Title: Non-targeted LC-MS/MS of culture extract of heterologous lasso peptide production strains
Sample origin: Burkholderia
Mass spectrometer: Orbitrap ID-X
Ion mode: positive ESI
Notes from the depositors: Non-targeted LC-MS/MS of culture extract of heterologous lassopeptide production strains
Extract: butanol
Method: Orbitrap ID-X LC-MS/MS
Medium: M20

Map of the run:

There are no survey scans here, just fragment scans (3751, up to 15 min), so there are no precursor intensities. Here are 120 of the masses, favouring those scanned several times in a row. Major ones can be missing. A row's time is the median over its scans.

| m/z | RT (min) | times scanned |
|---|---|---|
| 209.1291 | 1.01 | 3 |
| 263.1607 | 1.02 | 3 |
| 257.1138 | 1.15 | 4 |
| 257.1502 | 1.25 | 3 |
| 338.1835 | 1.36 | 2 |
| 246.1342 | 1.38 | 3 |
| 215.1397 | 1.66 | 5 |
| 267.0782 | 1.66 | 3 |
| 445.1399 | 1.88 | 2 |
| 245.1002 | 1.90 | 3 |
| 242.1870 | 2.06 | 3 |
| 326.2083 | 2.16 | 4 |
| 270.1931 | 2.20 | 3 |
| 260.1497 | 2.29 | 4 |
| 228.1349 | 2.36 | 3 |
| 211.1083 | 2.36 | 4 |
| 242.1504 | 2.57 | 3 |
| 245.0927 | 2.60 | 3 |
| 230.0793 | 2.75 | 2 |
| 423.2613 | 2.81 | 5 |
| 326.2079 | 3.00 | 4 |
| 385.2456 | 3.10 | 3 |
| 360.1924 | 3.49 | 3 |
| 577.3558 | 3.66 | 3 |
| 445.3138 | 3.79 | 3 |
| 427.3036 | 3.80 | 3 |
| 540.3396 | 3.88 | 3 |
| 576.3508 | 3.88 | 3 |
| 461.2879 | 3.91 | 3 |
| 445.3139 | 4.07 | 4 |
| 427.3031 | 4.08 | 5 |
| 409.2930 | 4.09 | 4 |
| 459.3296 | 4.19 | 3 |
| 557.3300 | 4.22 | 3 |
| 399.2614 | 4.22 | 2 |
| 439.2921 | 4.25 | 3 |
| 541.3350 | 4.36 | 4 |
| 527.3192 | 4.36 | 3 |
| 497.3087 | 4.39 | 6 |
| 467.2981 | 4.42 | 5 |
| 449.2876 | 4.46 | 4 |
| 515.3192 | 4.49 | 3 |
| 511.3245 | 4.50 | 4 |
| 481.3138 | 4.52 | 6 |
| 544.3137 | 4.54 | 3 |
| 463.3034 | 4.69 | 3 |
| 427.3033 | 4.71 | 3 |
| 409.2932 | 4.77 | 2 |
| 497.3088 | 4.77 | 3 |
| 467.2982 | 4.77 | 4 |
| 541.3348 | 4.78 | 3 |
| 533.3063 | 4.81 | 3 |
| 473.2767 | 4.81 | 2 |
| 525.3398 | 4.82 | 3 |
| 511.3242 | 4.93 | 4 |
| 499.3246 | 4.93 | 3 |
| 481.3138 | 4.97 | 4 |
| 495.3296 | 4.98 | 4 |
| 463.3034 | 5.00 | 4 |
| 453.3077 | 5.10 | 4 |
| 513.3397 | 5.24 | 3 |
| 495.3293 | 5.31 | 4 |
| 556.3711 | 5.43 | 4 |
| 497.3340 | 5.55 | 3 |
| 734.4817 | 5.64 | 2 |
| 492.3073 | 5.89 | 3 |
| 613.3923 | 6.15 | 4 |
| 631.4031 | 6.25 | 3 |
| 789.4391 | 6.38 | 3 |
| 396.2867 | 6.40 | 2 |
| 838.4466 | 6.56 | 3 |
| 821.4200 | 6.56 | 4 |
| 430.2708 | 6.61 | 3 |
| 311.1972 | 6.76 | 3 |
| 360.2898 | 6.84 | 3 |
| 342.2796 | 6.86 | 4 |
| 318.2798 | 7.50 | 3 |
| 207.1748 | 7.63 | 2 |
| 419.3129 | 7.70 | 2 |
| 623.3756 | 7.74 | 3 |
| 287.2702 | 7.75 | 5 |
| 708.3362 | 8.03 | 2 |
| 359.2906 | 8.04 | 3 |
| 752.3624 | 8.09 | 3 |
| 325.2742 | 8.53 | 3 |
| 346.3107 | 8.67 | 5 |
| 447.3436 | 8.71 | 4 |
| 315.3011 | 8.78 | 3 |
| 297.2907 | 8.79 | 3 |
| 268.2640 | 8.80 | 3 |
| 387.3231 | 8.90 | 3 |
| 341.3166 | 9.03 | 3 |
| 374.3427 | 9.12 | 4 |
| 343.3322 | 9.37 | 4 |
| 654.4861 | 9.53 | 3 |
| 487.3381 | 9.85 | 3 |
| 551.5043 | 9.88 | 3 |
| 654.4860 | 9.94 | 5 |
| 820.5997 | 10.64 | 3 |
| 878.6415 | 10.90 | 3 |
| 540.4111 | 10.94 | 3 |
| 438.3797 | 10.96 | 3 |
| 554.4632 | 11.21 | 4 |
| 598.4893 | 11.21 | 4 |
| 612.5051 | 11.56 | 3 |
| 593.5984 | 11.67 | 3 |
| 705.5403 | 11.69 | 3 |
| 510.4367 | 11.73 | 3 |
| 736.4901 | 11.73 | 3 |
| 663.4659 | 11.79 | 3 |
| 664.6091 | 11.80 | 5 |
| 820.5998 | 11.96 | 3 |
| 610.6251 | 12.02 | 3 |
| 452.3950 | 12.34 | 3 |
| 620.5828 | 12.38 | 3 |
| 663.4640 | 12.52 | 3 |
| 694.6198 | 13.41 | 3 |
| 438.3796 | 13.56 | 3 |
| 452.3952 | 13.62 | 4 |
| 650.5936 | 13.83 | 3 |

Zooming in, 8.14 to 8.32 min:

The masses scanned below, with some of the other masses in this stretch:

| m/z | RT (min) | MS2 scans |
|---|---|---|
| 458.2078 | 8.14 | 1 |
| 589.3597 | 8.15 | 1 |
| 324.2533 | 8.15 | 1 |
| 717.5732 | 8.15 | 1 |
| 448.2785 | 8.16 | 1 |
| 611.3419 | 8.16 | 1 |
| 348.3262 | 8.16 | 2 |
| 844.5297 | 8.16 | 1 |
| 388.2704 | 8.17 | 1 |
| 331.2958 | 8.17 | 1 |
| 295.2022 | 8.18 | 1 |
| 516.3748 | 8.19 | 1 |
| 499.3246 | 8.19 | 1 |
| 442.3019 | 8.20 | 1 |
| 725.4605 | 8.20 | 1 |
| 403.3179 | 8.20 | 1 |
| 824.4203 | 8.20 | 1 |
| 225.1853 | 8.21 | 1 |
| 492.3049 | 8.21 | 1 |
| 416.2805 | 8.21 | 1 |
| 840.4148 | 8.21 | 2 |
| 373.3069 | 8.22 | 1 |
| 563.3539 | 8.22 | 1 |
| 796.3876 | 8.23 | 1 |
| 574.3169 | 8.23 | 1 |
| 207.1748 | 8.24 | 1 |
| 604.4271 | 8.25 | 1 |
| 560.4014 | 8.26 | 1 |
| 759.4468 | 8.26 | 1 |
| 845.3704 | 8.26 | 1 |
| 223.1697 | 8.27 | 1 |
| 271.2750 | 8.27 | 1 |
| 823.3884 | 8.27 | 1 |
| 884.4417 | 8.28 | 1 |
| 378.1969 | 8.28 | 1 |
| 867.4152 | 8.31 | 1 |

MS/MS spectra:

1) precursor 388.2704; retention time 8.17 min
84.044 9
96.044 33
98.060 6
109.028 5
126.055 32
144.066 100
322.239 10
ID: Ion formula C20H38NO6+; adduct and structure open. (p = 0.96).
Peak assignments: 322.239: C19H32NO3+; 144.066: C6H10NO3+; 126.055: C6H8NO2+; 109.028: C6H5O2+; 98.060: C5H8NO+; 96.044: C5H6NO+; 84.044: C4H6NO+

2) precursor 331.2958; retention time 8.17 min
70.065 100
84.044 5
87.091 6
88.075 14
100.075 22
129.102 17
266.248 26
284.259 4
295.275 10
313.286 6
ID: Likely formula C18H38N2O3 ([M+H]+, ion C18H39N2O3+). (p = 0.99).
Peak assignments: 313.286: C18H37N2O2+ (loss of H2O); 295.275: C18H35N2O+ (loss of 2 H2O); 284.259: C17H34NO2+ (loss of CH5NO); 266.248: C17H32NO+; 129.102: C6H13N2O+; 100.075: C5H10NO+; 88.075: C4H10NO+; 87.091: C4H11N2+; 84.044: C4H6NO+; 70.065: C4H8N+

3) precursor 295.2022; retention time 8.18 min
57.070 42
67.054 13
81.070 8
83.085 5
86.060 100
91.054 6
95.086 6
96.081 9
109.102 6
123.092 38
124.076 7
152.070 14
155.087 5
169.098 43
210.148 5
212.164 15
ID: Ion formula probably C16H27N2O3+. (p = 0.67).
Peak assignments: 212.164: C12H22NO2+ (loss of C4H5NO); 210.148: C12H20NO2+ (loss of C4H7NO); 169.098: C8H13N2O2+ (loss of C8H14O); 152.070: C8H10NO2+ (loss of C8H17NO); 124.076: C7H10NO+ (loss of C9H17NO2); 123.092: C7H11N2+ (loss of C9H16O3); 109.102: C8H13+ (loss of C8H14N2O3); 96.081: C6H10N+ (loss of C10H17NO3); 95.086: C7H11+; 91.054: C7H7+; 86.060: C4H8NO+; 83.085: C6H11+; 81.070: C6H9+; 67.054: C5H7+; 57.070: C4H9+

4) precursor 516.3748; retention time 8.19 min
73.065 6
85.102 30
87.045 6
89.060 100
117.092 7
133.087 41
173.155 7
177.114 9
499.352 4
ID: Likely formula C24H50O10 ([M+NH4]+, ion C24H54NO10+). (p = 0.98).
Peak assignments: 133.087: C6H13O3+; 117.092: C6H13O2+; 89.060: C4H9O2+; 87.045: C4H7O2+; 85.102: C6H13+; 73.065: C4H9O+
Structure candidates for C24H50O10 [M+NH4]+, most likely first: CCCCCCOCCOCCOCCOCCOCCOCCOCCOCCOCCO: 0.47; CCC(C)CCOCCOCCOCCOCCOCCOCCOCCOCCOCCO (in silico): 0.03; other: 0.50

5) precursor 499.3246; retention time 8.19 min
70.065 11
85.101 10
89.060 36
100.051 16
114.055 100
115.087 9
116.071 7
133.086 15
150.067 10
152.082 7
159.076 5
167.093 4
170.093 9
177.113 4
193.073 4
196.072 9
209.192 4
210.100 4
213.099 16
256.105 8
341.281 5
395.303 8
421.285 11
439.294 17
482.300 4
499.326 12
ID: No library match. Ranked ion formulas (unconfirmed): C23H43N6O6+ 0.37. Fragments with one fitting formula: 152.082 C7H10N3O+, 133.086 C6H13O3+, 116.071 C5H10NO2+, 115.087 C5H11N2O+, 114.055 C5H8NO2+, 100.051 C3H6N3O+, 89.060 C4H9O2+, 85.101 C6H13+, 70.065 C4H8N+.

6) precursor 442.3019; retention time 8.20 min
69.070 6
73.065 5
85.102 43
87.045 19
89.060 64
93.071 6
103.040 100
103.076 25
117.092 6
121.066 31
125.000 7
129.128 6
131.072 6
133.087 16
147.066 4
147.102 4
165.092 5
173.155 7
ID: [M+NH4]+ of C20H40O9; best candidate, uncertain: CCCCCCOCCOCCOCCOCCOCCOCCOCC(=O)O. (p = 0.54).
Peak assignments: 165.092: C10H13O2+; 147.102: C7H15O3+; 147.066: C6H11O4+; 133.087: C6H13O3+; 129.128: C8H17O+; 121.066: C8H9O+; 103.076: C5H11O2+; 103.040: C4H7O3+; 93.071: C7H9+; 89.060: C4H9O2+; 87.045: C4H7O2+; 85.102: C6H13+; 73.065: C4H9O+; 69.070: C5H9+
Structure candidates for C20H40O9 [M+NH4]+, most likely first: CCCCCCOCCOCCOCCOCCOCCOCCOCC(=O)O: 0.54; other: 0.46

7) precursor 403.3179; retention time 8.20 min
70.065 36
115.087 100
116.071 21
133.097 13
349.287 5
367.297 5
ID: Likely formula C21H42N2O5 ([M+H]+, ion C21H43N2O5+). (p = 0.97).
Peak assignments: 367.297: C21H39N2O3+ (loss of 2 H2O); 133.097: C5H13N2O2+; 116.071: C5H10NO2+; 115.087: C5H11N2O+; 70.065: C4H8N+
Structure candidates for C21H42N2O5 [M+H]+, most likely first: CCCCCCCCCCCCCC(O)C(O)C(=O)NC(CCCN)C(=O)O (in silico): 0.13; NCCCC(NC(=O)CC(O)CCCCCCCCCCCCCO)C(=O)O (in silico): 0.07; other: 0.80

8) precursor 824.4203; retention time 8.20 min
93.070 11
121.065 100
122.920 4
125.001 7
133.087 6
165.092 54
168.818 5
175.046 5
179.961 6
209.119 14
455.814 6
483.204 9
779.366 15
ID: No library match. Formula: undetermined. Fragments with one fitting formula: 121.065 C8H9O+, 93.070 C7H9+.

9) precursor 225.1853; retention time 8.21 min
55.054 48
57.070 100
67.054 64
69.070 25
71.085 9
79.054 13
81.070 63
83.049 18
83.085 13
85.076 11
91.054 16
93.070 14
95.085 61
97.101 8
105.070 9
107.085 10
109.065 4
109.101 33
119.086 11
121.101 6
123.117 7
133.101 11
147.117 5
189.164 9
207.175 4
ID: Ion formula C14H25O2+; adduct and structure open. (p = 1.00).
Peak assignments: 207.175: C14H23O+ (loss of H2O); 189.164: C14H21+ (loss of 2 H2O); 147.117: C11H15+; 123.117: C9H15+ (loss of C5H10O2); 121.101: C9H13+ (loss of C5H12O2); 119.086: C9H11+; 109.101: C8H13+ (loss of C6H12O2); 109.065: C7H9O+ (loss of C7H16O); 107.085: C8H11+ (loss of C6H14O2); 105.070: C8H9+; 97.101: C7H13+ (loss of C7H12O2); 95.085: C7H11+ (loss of C7H14O2); 93.070: C7H9+ (loss of C7H16O2); 91.054: C7H7+; 83.085: C6H11+ (loss of C8H14O2); 83.049: C5H7O+ (loss of C9H18O); 81.070: C6H9+ (loss of C8H16O2); 79.054: C6H7+ (loss of C8H18O2); 71.085: C5H11+ (loss of C9H14O2); 69.070: C5H9+ (loss of C9H16O2); 67.054: C5H7+ (loss of C9H18O2); 57.070: C4H9+ (loss of C10H16O2); 55.054: C4H7+ (loss of C10H18O2)

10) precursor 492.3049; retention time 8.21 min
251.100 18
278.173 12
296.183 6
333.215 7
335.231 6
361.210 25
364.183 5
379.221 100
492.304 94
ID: Ion formula probably C24H43N3NaO6+. (p = 0.64).
Peak assignments: 492.304: C24H43N3NaO6+ (precursor); 379.221: C18H32N2NaO5+ (loss of C6H11NO); 364.183: C16H27N3NaO5+ (loss of C8H16O); 361.210: C18H30N2NaO4+ (loss of C6H13NO2); 335.231: C17H32N2NaO3+ (loss of C7H11NO3); 333.215: C17H30N2NaO3+ (loss of C7H13NO3); 296.183: C14H27NNaO4+ (loss of C10H16N2O2); 278.173: C14H25NNaO3+; 251.100: C10H16N2NaO4+

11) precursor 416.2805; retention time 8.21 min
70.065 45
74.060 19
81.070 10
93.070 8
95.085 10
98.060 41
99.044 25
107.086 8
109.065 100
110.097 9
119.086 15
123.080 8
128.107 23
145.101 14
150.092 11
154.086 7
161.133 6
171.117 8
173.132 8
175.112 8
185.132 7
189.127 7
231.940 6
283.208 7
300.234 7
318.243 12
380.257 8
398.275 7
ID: Ion formula C25H38NO4+; adduct and structure open. (p = 1.00).
Peak assignments: 380.257: C25H34NO2+ (loss of 2 H2O); 318.243: C20H32NO2+ (loss of C5H6O2); 189.127: C13H17O+; 185.132: C14H17+; 175.112: C12H15O+; 173.132: C13H17+; 171.117: C13H15+; 161.133: C12H17+; 154.086: C8H12NO2+; 150.092: C9H12NO+; 145.101: C11H13+; 128.107: C7H14NO+; 123.080: C8H11O+; 119.086: C9H11+; 110.097: C7H12N+; 109.065: C7H9O+; 107.086: C8H11+; 99.044: C5H7O2+; 98.060: C5H8NO+; 95.085: C7H11+; 93.070: C7H9+; 81.070: C6H9+; 74.060: C3H8NO+; 70.065: C4H8N+

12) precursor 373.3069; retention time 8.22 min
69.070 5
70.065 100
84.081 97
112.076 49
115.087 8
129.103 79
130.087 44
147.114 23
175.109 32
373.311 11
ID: Likely formula C20H40N2O4 ([M+H]+, ion C20H41N2O4+). (p = 0.91).
Peak assignments: 130.087: C6H12NO2+; 129.103: C6H13N2O+; 115.087: C5H11N2O+; 112.076: C6H10NO+; 84.081: C5H10N+; 70.065: C4H8N+; 69.070: C5H9+
Structure candidates for C20H40N2O4 [M+H]+, most likely first: CCCCCCCCCCCCC(O)CC(=O)NC(CCCN)C(=O)O (in silico): 0.08; other: 0.92

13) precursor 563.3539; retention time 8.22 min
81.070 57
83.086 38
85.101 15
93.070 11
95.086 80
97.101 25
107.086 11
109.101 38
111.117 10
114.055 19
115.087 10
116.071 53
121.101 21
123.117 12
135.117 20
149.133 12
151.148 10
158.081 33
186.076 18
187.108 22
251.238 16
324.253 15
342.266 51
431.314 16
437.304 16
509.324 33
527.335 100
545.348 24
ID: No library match. Formula: undetermined. Fragments with one fitting formula: 158.081 C7H12NO3+, 151.148 C11H19+, 149.133 C11H17+, 135.117 C10H15+, 123.117 C9H15+, 121.101 C9H13+, 116.071 C5H10NO2+, 115.087 C5H11N2O+, 114.055 C5H8NO2+, 111.117 C8H15+, 109.101 C8H13+, 107.086 C8H11+, 97.101 C7H13+, 95.086 C7H11+, 93.070 C7H9+, 85.101 C6H13+, 83.086 C6H11+, 81.070 C6H9+.

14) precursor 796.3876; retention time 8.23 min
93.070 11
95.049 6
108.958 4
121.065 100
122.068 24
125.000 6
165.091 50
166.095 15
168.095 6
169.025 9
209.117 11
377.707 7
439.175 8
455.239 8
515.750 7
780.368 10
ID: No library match. Formula: undetermined. Fragments with one fitting formula: 121.065 C8H9O+, 95.049 C6H7O+, 93.070 C7H9+.

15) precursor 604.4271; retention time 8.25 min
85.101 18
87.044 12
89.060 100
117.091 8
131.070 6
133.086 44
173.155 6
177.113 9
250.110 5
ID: Likely formula C28H58O12 ([M+NH4]+, ion C28H62NO12+). (p = 0.98).
Peak assignments: 177.113: C8H17O4+; 133.086: C6H13O3+; 131.070: C6H11O3+; 117.091: C6H13O2+; 89.060: C4H9O2+; 87.044: C4H7O2+; 85.101: C6H13+
Structure candidates for C28H58O12 [M+NH4]+, most likely first: CCCCCCOCCOCCOCCOCCOCCOCCOCCOCCOCCOCCOCCO: 0.49; CCC(C)CCOCCOCCOCCOCCOCCOCCOCCOCCOCCOCCOCCO (in silico): 0.04; other: 0.47

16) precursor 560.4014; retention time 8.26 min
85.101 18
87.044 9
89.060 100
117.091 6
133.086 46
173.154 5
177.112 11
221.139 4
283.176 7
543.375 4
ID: [M+NH4]+ of C26H54O11; best candidate, uncertain: CCCCCCOCCOCCOCCOCCOCCOCCOCCOCCOCCOCCO. (p = 0.52). Class: Organooxygen compounds.
Peak assignments: 543.375: C26H55O11+ (loss of NH3); 283.176: C12H27O7+; 221.139: C10H21O5+; 177.112: C8H17O4+; 173.154: C10H21O2+; 133.086: C6H13O3+; 117.091: C6H13O2+; 89.060: C4H9O2+; 87.044: C4H7O2+; 85.101: C6H13+
Structure candidates for C26H54O11 [M+NH4]+, most likely first: CCCCCCOCCOCCOCCOCCOCCOCCOCCOCCOCCOCCO: 0.52; CCC(C)CCOCCOCCOCCOCCOCCOCCOCCOCCOCCOCCO (in silico): 0.03; other: 0.45

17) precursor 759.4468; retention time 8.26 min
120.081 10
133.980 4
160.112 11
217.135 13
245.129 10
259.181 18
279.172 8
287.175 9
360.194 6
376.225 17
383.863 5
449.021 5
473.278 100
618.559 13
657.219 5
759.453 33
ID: Ion formula probably C40H60N6NaO7+. Another ion of the same compound would help confirm this. (p = 0.52).
Peak assignments: 287.175: C17H23N2O2+; 279.172: C18H24NaO+; 259.181: C16H23N2O+; 217.135: C13H17N2O+; 160.112: C11H14N+; 120.081: C8H10N+

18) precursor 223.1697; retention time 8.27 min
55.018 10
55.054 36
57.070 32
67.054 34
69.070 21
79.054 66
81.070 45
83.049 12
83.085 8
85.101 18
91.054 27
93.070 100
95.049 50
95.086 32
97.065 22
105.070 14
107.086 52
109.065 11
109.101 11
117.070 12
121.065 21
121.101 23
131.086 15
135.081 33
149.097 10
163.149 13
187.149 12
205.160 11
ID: Ion formula C14H23O2+; adduct and structure open. (p = 1.00).
Peak assignments: 187.149: C14H19+ (loss of 2 H2O); 163.149: C12H19+ (loss of C2H4O2); 149.097: C10H13O+ (loss of C4H10O); 135.081: C9H11O+ (loss of C5H12O); 121.101: C9H13+ (loss of C5H10O2); 121.065: C8H9O+ (loss of C6H14O); 117.070: C9H9+; 109.101: C8H13+ (loss of C6H10O2); 109.065: C7H9O+ (loss of C7H14O); 107.086: C8H11+ (loss of C6H12O2); 105.070: C8H9+ (loss of C6H14O2); 97.065: C6H9O+ (loss of C8H14O); 95.086: C7H11+ (loss of C7H12O2); 95.049: C6H7O+ (loss of C8H16O); 93.070: C7H9+ (loss of C7H14O2); 91.054: C7H7+ (loss of C7H16O2); 85.101: C6H13+ (loss of C8H10O2); 83.085: C6H11+ (loss of C8H12O2); 83.049: C5H7O+ (loss of C9H16O); 81.070: C6H9+ (loss of C8H14O2); 79.054: C6H7+ (loss of C8H16O2); 69.070: C5H9+ (loss of C9H14O2); 67.054: C5H7+ (loss of C9H16O2); 57.070: C4H9+ (loss of C10H14O2); 55.054: C4H7+ (loss of C10H16O2); 55.018: C3H3O+ (loss of C11H20O)

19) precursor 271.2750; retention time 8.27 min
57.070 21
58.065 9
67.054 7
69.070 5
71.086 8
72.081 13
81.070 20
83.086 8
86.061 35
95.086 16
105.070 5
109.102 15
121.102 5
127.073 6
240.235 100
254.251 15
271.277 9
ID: Likely formula C16H34N2O ([M+H]+, ion C16H35N2O+). (p = 0.84).
Peak assignments: 271.277: C16H35N2O+ (precursor); 121.102: C9H13+; 109.102: C8H13+; 105.070: C8H9+; 95.086: C7H11+; 86.061: C4H8NO+ (loss of C12H27N); 83.086: C6H11+ (loss of C10H24N2O); 81.070: C6H9+; 72.081: C4H10N+ (loss of C12H25NO); 71.086: C5H11+; 69.070: C5H9+; 67.054: C5H7+; 58.065: C3H8N+; 57.070: C4H9+
Structure candidates for C16H34N2O [M+H]+, most likely first: N-[3-(methylamino)propyl]dodecanamide, CCCCCCCCCCCC(=O)NCCCNC: 0.15; N-(3-aminopropyl)-N-methyldodecanamide, CCCCCCCCCCCC(=O)N(C)CCCN: 0.07; other: 0.78

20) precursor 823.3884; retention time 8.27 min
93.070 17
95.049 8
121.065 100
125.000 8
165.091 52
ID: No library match. Formula: undetermined. Fragments with one fitting formula: 121.065 C8H9O+, 95.049 C6H7O+, 93.070 C7H9+.

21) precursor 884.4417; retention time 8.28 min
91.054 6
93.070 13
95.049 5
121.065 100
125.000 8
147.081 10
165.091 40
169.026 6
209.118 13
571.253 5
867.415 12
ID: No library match. Formula: undetermined. Neutral losses: NH3 to 867.415. Fragments with one fitting formula: 121.065 C8H9O+, 95.049 C6H7O+, 93.070 C7H9+, 91.054 C7H7+.

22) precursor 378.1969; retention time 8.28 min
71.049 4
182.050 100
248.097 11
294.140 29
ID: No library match. Formula: undetermined.

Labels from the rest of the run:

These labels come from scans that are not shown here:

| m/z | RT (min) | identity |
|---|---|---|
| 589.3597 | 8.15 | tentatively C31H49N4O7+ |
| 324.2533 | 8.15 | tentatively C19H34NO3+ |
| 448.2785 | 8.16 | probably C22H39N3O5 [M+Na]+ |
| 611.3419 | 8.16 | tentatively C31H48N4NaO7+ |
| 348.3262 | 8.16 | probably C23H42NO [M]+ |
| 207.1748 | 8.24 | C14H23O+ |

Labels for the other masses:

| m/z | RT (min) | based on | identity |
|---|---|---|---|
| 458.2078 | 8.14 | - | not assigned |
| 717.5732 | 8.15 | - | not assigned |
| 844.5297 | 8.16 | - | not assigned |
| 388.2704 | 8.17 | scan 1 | C20H38NO6+ |
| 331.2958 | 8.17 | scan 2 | probably C18H38N2O3 [M+H]+ |
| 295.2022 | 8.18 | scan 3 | tentatively C16H27N2O3+ |
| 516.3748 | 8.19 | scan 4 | probably C24H50O10 [M+NH4]+, in a PEG-type series, so probably a contaminant |
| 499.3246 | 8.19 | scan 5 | not assigned |
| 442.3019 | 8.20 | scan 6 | tentatively CCCCCCOCCOCCOCCOCCOCCOCCOCC(=O)O, C20H40O9 [M+NH4]+, usually a lab contaminant |
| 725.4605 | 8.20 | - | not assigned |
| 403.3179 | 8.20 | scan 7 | probably C21H42N2O5 [M+H]+ |
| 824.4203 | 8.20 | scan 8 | not assigned |
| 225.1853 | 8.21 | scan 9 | C14H25O2+ |
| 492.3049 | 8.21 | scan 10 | tentatively C24H43N3NaO6+ |
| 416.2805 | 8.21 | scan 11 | C25H38NO4+ |
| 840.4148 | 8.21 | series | probably an ethoxylated polymer, one of a series with steps of C2H4O |
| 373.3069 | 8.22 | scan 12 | probably C20H40N2O4 [M+H]+ |
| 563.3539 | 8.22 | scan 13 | not assigned |
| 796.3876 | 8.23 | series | probably an ethoxylated polymer, one of a series with steps of C2H4O |
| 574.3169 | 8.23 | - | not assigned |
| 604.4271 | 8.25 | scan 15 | probably C28H58O12 [M+NH4]+, in a PEG-type series, so probably a contaminant |
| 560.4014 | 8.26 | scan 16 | tentatively CCCCCCOCCOCCOCCOCCOCCOCCOCCOCCOCCOCCO, C26H54O11 [M+NH4]+, usually a lab contaminant |
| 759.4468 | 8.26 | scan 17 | tentatively C40H60N6NaO7+ |
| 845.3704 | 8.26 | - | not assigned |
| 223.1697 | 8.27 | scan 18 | C14H23O2+ |
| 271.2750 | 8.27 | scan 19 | probably C16H34N2O [M+H]+ |
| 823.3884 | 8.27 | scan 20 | not assigned |
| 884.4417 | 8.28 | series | probably an ethoxylated polymer, one of a series with steps of C2H4O |
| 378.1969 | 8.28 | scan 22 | not assigned |
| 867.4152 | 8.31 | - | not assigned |